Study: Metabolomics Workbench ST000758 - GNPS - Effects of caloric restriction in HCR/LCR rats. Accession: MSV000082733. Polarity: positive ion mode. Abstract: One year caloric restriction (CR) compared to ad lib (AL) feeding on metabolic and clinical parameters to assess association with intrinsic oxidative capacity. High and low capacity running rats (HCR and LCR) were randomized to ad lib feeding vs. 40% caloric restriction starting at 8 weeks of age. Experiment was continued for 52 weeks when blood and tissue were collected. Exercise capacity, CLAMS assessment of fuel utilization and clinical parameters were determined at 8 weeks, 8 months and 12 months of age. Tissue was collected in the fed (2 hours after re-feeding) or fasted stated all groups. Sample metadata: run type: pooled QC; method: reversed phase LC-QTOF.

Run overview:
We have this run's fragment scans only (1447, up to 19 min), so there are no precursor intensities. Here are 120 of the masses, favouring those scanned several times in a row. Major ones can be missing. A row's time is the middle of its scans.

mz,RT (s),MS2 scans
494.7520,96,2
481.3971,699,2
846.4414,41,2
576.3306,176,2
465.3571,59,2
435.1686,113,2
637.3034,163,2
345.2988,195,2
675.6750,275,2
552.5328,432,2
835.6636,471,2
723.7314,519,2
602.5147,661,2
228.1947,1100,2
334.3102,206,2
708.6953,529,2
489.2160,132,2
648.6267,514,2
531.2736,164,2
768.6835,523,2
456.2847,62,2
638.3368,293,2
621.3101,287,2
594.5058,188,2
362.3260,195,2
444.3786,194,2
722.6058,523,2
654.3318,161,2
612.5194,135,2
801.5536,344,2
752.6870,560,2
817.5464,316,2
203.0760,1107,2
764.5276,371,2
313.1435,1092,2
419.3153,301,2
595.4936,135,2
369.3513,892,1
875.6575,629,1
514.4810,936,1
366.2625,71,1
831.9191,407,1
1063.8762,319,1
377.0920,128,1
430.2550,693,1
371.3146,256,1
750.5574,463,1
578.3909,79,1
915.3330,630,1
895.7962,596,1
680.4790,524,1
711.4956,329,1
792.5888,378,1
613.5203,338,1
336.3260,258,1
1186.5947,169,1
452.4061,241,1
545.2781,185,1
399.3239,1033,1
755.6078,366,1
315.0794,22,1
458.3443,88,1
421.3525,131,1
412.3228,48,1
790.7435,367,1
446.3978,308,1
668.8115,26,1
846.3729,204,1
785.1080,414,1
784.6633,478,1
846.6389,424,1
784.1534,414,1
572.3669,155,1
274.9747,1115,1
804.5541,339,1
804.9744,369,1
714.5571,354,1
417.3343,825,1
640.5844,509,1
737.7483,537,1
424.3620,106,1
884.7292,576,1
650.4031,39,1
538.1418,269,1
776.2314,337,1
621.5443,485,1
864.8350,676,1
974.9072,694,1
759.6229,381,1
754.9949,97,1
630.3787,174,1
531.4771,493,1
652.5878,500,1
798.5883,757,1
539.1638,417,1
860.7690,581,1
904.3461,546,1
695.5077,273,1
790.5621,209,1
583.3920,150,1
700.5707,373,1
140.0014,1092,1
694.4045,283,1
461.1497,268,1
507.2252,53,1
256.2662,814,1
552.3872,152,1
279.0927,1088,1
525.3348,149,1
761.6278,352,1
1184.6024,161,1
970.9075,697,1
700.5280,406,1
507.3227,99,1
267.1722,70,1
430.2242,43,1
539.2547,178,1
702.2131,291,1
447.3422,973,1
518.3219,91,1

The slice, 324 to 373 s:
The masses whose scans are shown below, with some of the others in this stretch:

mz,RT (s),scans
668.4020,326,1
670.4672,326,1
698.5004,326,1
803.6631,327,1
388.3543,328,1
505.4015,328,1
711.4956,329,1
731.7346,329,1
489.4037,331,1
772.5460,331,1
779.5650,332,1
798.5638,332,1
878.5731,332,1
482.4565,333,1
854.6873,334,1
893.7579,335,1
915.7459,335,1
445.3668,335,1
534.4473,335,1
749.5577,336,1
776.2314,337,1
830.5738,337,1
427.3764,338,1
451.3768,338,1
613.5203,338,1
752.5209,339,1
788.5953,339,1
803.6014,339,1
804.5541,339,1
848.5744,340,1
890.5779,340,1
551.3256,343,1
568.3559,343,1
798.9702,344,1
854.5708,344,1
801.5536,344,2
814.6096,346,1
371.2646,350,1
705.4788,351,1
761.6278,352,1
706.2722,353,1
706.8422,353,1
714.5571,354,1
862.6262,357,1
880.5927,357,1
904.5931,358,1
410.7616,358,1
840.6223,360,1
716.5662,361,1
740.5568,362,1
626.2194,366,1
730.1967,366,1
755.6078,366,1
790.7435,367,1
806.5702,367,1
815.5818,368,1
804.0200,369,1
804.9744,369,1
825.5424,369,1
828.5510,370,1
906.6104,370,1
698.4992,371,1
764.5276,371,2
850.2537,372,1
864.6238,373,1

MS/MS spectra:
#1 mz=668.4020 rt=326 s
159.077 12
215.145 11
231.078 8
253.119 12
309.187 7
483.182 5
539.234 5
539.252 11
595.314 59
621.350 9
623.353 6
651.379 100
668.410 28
Mass differences fit NH3 to 651.379. Formula candidates: C41H54N3O5+ 0.15. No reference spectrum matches.

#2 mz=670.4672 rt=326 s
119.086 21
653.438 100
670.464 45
C40H64NO7+; most likely C40H60O7 as [M+NH4]+. No structure assigned. Confidence 0.79.
Annotated peaks: m/z 119.086 C9H11+; m/z 653.438 C40H61O7+; m/z 670.464 C40H64NO7+ precursor

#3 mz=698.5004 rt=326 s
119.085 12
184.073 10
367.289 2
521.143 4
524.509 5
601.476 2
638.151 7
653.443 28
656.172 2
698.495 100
Mass differences fit C2H7N to 653.443. Low-mass fragments fit 119.085 C9H11+. No confident formula. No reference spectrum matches.

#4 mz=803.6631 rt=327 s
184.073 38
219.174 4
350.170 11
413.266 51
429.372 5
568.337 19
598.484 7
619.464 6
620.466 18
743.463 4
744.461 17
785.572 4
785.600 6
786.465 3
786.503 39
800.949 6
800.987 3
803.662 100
Ion formula probably C45H92N2O7P+. Confidence 0.52.
Annotated peaks: m/z 184.073 C5H15NO4P+; m/z 219.174 C15H23O+; m/z 620.466 C33H67NO7P+; m/z 803.662 C45H92N2O7P+ precursor

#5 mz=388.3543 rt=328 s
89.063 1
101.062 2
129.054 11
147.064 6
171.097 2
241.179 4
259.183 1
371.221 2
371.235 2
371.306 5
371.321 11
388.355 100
Ion formula probably C24H47NNaO+. Another ion of the same compound would help confirm this.

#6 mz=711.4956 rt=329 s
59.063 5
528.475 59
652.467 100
Ion formula probably C42H67N2O7+. Another ion of the same compound would help confirm this. Confidence 0.60.
Annotated peaks: m/z 652.467 C41H64O6+•

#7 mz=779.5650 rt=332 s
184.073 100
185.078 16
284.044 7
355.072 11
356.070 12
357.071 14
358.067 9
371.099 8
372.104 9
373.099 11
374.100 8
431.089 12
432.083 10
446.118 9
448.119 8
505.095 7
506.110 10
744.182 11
Probably SM 39:6;O3, C44H79N2O7P, as [M+H]+. Confidence 0.73.
Annotated peaks: m/z 184.073 C5H15NO4P+

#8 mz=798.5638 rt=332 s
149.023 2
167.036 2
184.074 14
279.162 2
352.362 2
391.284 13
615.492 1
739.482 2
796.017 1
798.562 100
Probably PC 36:4;O, C44H80NO9P, as [M+H]+. Confidence 0.74.
Annotated peaks: m/z 149.023 C8H5O3+; m/z 184.074 C5H15NO4P+; m/z 391.284 C24H39O4+; m/z 615.492 C39H68O3P+; m/z 798.562 C44H81NO9P+ precursor

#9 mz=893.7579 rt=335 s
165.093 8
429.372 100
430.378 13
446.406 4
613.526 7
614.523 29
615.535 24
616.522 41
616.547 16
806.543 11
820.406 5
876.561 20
Ion formula probably C58H101O6+. Confidence 0.67.
Annotated peaks: m/z 429.372 C29H49O2+; m/z 615.535 C40H71O4+; m/z 616.522 C43H68O2+•; m/z 616.547 C40H72O4+•

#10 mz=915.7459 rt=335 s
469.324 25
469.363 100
Ion formula probably C58H100NaO6+. A better scan would help confirm this. Confidence 0.73.
Annotated peaks: m/z 469.363 C29H50NaO3+

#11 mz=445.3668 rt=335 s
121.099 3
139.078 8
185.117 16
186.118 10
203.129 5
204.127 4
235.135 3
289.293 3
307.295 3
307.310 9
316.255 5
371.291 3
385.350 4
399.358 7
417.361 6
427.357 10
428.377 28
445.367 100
Ion formula probably C29H49O3+.

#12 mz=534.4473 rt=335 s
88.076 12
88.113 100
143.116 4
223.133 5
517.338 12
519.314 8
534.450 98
Low-mass fragments fit 88.113 C5H14N+, 88.076 C4H10NO+. Formula candidates: C33H60NO4+ 0.19. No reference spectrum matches.

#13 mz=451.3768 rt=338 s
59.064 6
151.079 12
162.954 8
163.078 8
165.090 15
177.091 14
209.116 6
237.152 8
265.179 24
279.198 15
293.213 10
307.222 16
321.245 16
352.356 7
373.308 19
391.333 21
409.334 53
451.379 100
Ion formula probably C28H51O4+. Confidence 0.52.
Annotated peaks: m/z 165.090 C10H13O2+; m/z 177.091 C11H13O2+; m/z 209.116 C12H17O3+; m/z 265.179 C16H25O3+; m/z 279.198 C17H27O3+; m/z 293.213 C18H29O3+; m/z 321.245 C20H33O3+; m/z 409.334 C25H45O4+; m/z 451.379 C28H51O4+ precursor

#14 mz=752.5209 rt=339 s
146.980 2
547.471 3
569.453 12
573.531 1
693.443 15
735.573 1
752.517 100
Composition C40H76NNaO8P+; not identified further.

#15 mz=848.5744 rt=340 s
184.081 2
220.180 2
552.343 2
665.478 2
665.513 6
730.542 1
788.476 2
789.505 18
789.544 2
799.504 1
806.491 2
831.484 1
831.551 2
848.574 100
Ion formula probably C46H84NNaO9P+. Confidence 0.75. Likely class: Glycerophospholipids.
Annotated peaks: m/z 184.081 C5H14NO6+; m/z 789.505 C43H75NaO9P+; m/z 831.551 C46H81NaO9P+; m/z 848.574 C46H84NNaO9P+ precursor

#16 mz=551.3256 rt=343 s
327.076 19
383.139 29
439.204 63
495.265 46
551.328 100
[M+H]+ of C34H47O4P; best candidate, uncertain: bis(2,4-ditert-butylphenyl) phenyl phosphate, CC(C)(C)c1ccc(OP(=O)(Oc2ccccc2)Oc2ccc(C(C)(C)C)cc2C(C)(C)C)c(C(C)(C)C)c1. Confidence 0.55. Likely class: Organic phosphoric acids and derivatives.
Structure candidates for C34H47O4P [M+H]+, most likely first: bis(2,4-ditert-butylphenyl) phenyl phosphate, CC(C)(C)c1ccc(OP(=O)(Oc2ccccc2)Oc2ccc(C(C)(C)C)cc2C(C)(C)C)c(C(C)(C)C)c1, p=0.55; none of these, p=0.45
Annotated peaks: m/z 383.139 C22H24O4P+; m/z 439.204 C26H32O4P+; m/z 495.265 C30H40O4P+; m/z 551.328 C34H48O4P+ precursor

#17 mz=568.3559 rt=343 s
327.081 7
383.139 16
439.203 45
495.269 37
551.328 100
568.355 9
Elutes with scan 16, and together they fit one molecule, C34H47O4P, as [M+H]+ there and [M+NH4]+ here. So this ion is probably C34H51NO4P+.
Structure candidates for C34H47O4P [M+NH4]+, most likely first: bis(2,4-ditert-butylphenyl) phenyl phosphate, CC(C)(C)c1ccc(OP(=O)(Oc2ccccc2)Oc2ccc(C(C)(C)C)cc2C(C)(C)C)c(C(C)(C)C)c1, p=0.22; CC(C)(C)c1ccc(OP(=O)(Oc2ccc(C(C)(C)C)cc2)Oc2ccc(C(C)(C)C)cc2C(C)(C)C)cc1 (in silico), p=0.12; none of these, p=0.66
Annotated peaks: m/z 327.081 C18H16O4P+; m/z 439.203 C26H32O4P+; m/z 495.269 C30H40O4P+; m/z 551.328 C34H48O4P+; m/z 568.355 C34H51NO4P+ precursor

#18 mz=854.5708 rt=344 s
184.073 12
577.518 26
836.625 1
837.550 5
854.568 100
Formula only (level 4): ion C43H85NO13P+; adduct uncertain.
Annotated peaks: m/z 184.073 C5H15NO4P+; m/z 577.518 C37H69O4+; m/z 837.550 C43H82O13P+; m/z 854.568 C43H85NO13P+ precursor

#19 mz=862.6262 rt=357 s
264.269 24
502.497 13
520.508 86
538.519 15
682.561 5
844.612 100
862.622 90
A weak lead: Hex2Cer 34:1;O2, C46H87NO13, [M+H]+. Confidence 0.67.
Annotated peaks: m/z 264.269 C18H34N+; m/z 502.497 C34H64NO+; m/z 520.508 C34H66NO2+; m/z 538.519 C34H68NO3+; m/z 682.561 C40H76NO7+; m/z 844.612 C46H86NO12+; m/z 862.622 C46H88NO13+ precursor

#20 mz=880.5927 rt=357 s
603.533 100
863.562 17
phosphatidylinositol; PI 36:2; C45H83O13P; [M+NH4]+.
Annotated peaks: m/z 603.533 C39H71O4+; m/z 863.562 C45H84O13P+

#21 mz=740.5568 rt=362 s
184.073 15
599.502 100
Composition C42H79NO7P+; not identified further. Confidence 0.91.
Annotated peaks: m/z 184.073 C5H15NO4P+; m/z 599.502 C39H67O4+

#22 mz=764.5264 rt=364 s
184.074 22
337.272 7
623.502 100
Composition C43H75NO8P+; not identified further.

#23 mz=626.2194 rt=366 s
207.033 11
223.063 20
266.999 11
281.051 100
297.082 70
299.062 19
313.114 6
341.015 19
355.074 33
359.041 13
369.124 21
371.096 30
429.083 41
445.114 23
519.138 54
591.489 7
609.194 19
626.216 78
Mass differences fit NH3 to 609.194. No confident formula. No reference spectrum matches. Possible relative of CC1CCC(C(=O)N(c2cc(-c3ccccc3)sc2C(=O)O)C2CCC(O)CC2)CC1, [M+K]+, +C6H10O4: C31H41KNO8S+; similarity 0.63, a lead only.

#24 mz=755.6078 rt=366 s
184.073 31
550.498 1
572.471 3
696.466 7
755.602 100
C43H84N2O6P+; most likely C43H83N2O6P as [M+H]+. No structure assigned. Confidence 0.98. Likely class: Sphingolipids.
Annotated peaks: m/z 184.073 C5H15NO4P+; m/z 550.498 C31H69NO4P+; m/z 755.602 C43H84N2O6P+ precursor

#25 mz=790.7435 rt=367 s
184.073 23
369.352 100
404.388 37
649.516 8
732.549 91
Ion formula probably C54H96NO2+. Confidence 0.58.
Annotated peaks: m/z 369.352 C27H45+; m/z 404.388 C27H50NO+

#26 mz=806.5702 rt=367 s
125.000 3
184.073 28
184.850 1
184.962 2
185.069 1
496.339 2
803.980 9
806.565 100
Fragments are those of a phosphatidylcholine. Mass fits PC 38:6, C46H80NO8P, as [M+H]+.
Annotated peaks: m/z 125.000 C2H6O4P+; m/z 184.073 C5H15NO4P+; m/z 496.339 C24H51NO7P+; m/z 806.565 C46H81NO8P+ precursor

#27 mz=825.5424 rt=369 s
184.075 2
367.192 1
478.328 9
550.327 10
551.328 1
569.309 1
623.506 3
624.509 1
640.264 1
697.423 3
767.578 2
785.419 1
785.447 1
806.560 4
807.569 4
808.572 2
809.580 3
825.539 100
A weak lead: PC 36:7;O2, C44H74NO10P, [M+NH4]+. A better scan would help confirm this. Confidence 0.69.
Annotated peaks: m/z 184.075 C12H10NO+; m/z 478.328 C24H49NO6P+; m/z 825.539 C44H78N2O10P+ precursor

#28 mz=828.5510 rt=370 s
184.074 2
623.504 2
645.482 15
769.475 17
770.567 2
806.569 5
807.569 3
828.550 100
Elutes with scan 26, and the two masses fit one molecule, C46H80NO8P, as [M+H]+ there and [M+Na]+ here. That would make the ion C46H80NNaO8P+.
Annotated peaks: m/z 769.475 C43H71NaO8P+; m/z 828.550 C46H80NNaO8P+ precursor

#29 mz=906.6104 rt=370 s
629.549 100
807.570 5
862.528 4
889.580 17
A weak lead: PI 38:3, C47H85O13P, [M+NH4]+. Confidence 0.50.
Annotated peaks: m/z 629.549 C41H73O4+; m/z 889.580 C47H86O13P+

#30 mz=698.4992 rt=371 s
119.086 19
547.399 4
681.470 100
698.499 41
Ion formula probably C42H68NO7+. Confidence 0.58.
Structure candidates for C42H64O7 [M+NH4]+, most likely first: CCCCCCCCCCCCCCCCCC(=O)OCC(O)C1OC(c2ccc(C)c(C)c2)OC2COC(c3ccc(C)c(C)c3)OC21, p=0.14; none of these, p=0.86
Annotated peaks: m/z 119.086 C9H11+; m/z 547.399 C33H55O6+; m/z 681.470 C42H65O7+; m/z 698.499 C42H68NO7+ precursor

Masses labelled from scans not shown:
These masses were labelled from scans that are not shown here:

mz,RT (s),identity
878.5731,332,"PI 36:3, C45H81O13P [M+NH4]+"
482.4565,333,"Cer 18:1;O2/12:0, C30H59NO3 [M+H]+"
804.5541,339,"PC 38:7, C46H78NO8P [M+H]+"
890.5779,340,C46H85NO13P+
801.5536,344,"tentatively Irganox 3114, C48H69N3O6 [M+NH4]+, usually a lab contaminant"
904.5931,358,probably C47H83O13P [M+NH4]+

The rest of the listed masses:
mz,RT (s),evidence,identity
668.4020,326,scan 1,unlabelled
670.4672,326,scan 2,probably C40H60O7 [M+NH4]+
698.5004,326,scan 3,unlabelled
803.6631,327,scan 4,tentatively C45H92N2O7P+
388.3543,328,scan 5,tentatively C24H47NNaO+
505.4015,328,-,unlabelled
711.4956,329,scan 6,tentatively C42H67N2O7+
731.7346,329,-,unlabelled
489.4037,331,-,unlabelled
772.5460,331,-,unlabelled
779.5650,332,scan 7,"likely SM 39:6;O3, C44H79N2O7P [M+H]+"
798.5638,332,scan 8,"likely PC 36:4;O, C44H80NO9P [M+H]+"
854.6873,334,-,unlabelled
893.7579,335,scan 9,tentatively C58H101O6+
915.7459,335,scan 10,tentatively C58H100NaO6+
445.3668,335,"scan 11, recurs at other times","tentatively C29H49O3+ (perhaps background, or a peak's tail)"
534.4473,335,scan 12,unlabelled
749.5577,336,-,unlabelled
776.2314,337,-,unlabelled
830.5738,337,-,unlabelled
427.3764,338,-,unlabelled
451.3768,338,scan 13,tentatively C28H51O4+
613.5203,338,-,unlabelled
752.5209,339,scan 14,probably C40H76NNaO8P+
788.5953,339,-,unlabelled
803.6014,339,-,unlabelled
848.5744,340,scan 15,tentatively C46H84NNaO9P+
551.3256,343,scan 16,"tentatively bis(2,4-ditert-butylphenyl) phenyl phosphate, C34H47O4P [M+H]+, usually a lab contaminant"
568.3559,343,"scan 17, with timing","probably [M+NH4]+ of the molecule that gives 551.3256 (tentatively bis(2,4-ditert-butylphenyl) phenyl phosphate), usually a lab contaminant"
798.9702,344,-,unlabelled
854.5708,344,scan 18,C43H85NO13P+
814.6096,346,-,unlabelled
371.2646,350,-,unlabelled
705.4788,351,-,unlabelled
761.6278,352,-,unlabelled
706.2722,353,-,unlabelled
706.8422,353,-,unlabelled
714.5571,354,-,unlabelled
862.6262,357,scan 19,"tentatively Hex2Cer 34:1;O2, C46H87NO13 [M+H]+"
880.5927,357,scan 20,"PI 36:2, C45H83O13P [M+NH4]+"
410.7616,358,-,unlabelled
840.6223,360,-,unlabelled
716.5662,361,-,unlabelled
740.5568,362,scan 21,C42H79NO7P+
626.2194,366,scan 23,unlabelled
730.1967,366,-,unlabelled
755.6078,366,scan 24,probably C43H83N2O6P [M+H]+
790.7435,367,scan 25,tentatively C54H96NO2+
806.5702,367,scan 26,"PC 38:6, C46H80NO8P [M+H]+"
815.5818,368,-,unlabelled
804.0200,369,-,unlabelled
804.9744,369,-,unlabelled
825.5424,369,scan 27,"tentatively PC 36:7;O2, C44H74NO10P [M+NH4]+"
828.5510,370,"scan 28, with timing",probably [M+Na]+ of the molecule that gives 806.5702 (PC 38:6)
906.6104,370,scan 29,"tentatively PI 38:3, C47H85O13P [M+NH4]+"
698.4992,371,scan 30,tentatively C42H68NO7+
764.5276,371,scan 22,probably C43H75NO8P+
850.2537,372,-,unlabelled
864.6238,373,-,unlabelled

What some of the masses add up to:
- At 343 s, 2 masses probably come from one molecule, tentatively bis(2,4-ditert-butylphenyl) phenyl phosphate (C34H47O4P), usually a lab contaminant: 551.3256 [M+H]+ and 568.3559 [M+NH4]+.
- At 367 s, 2 masses probably come from one molecule, PC 38:6 (C46H80NO8P): 806.5702 [M+H]+ and 828.5510 [M+Na]+.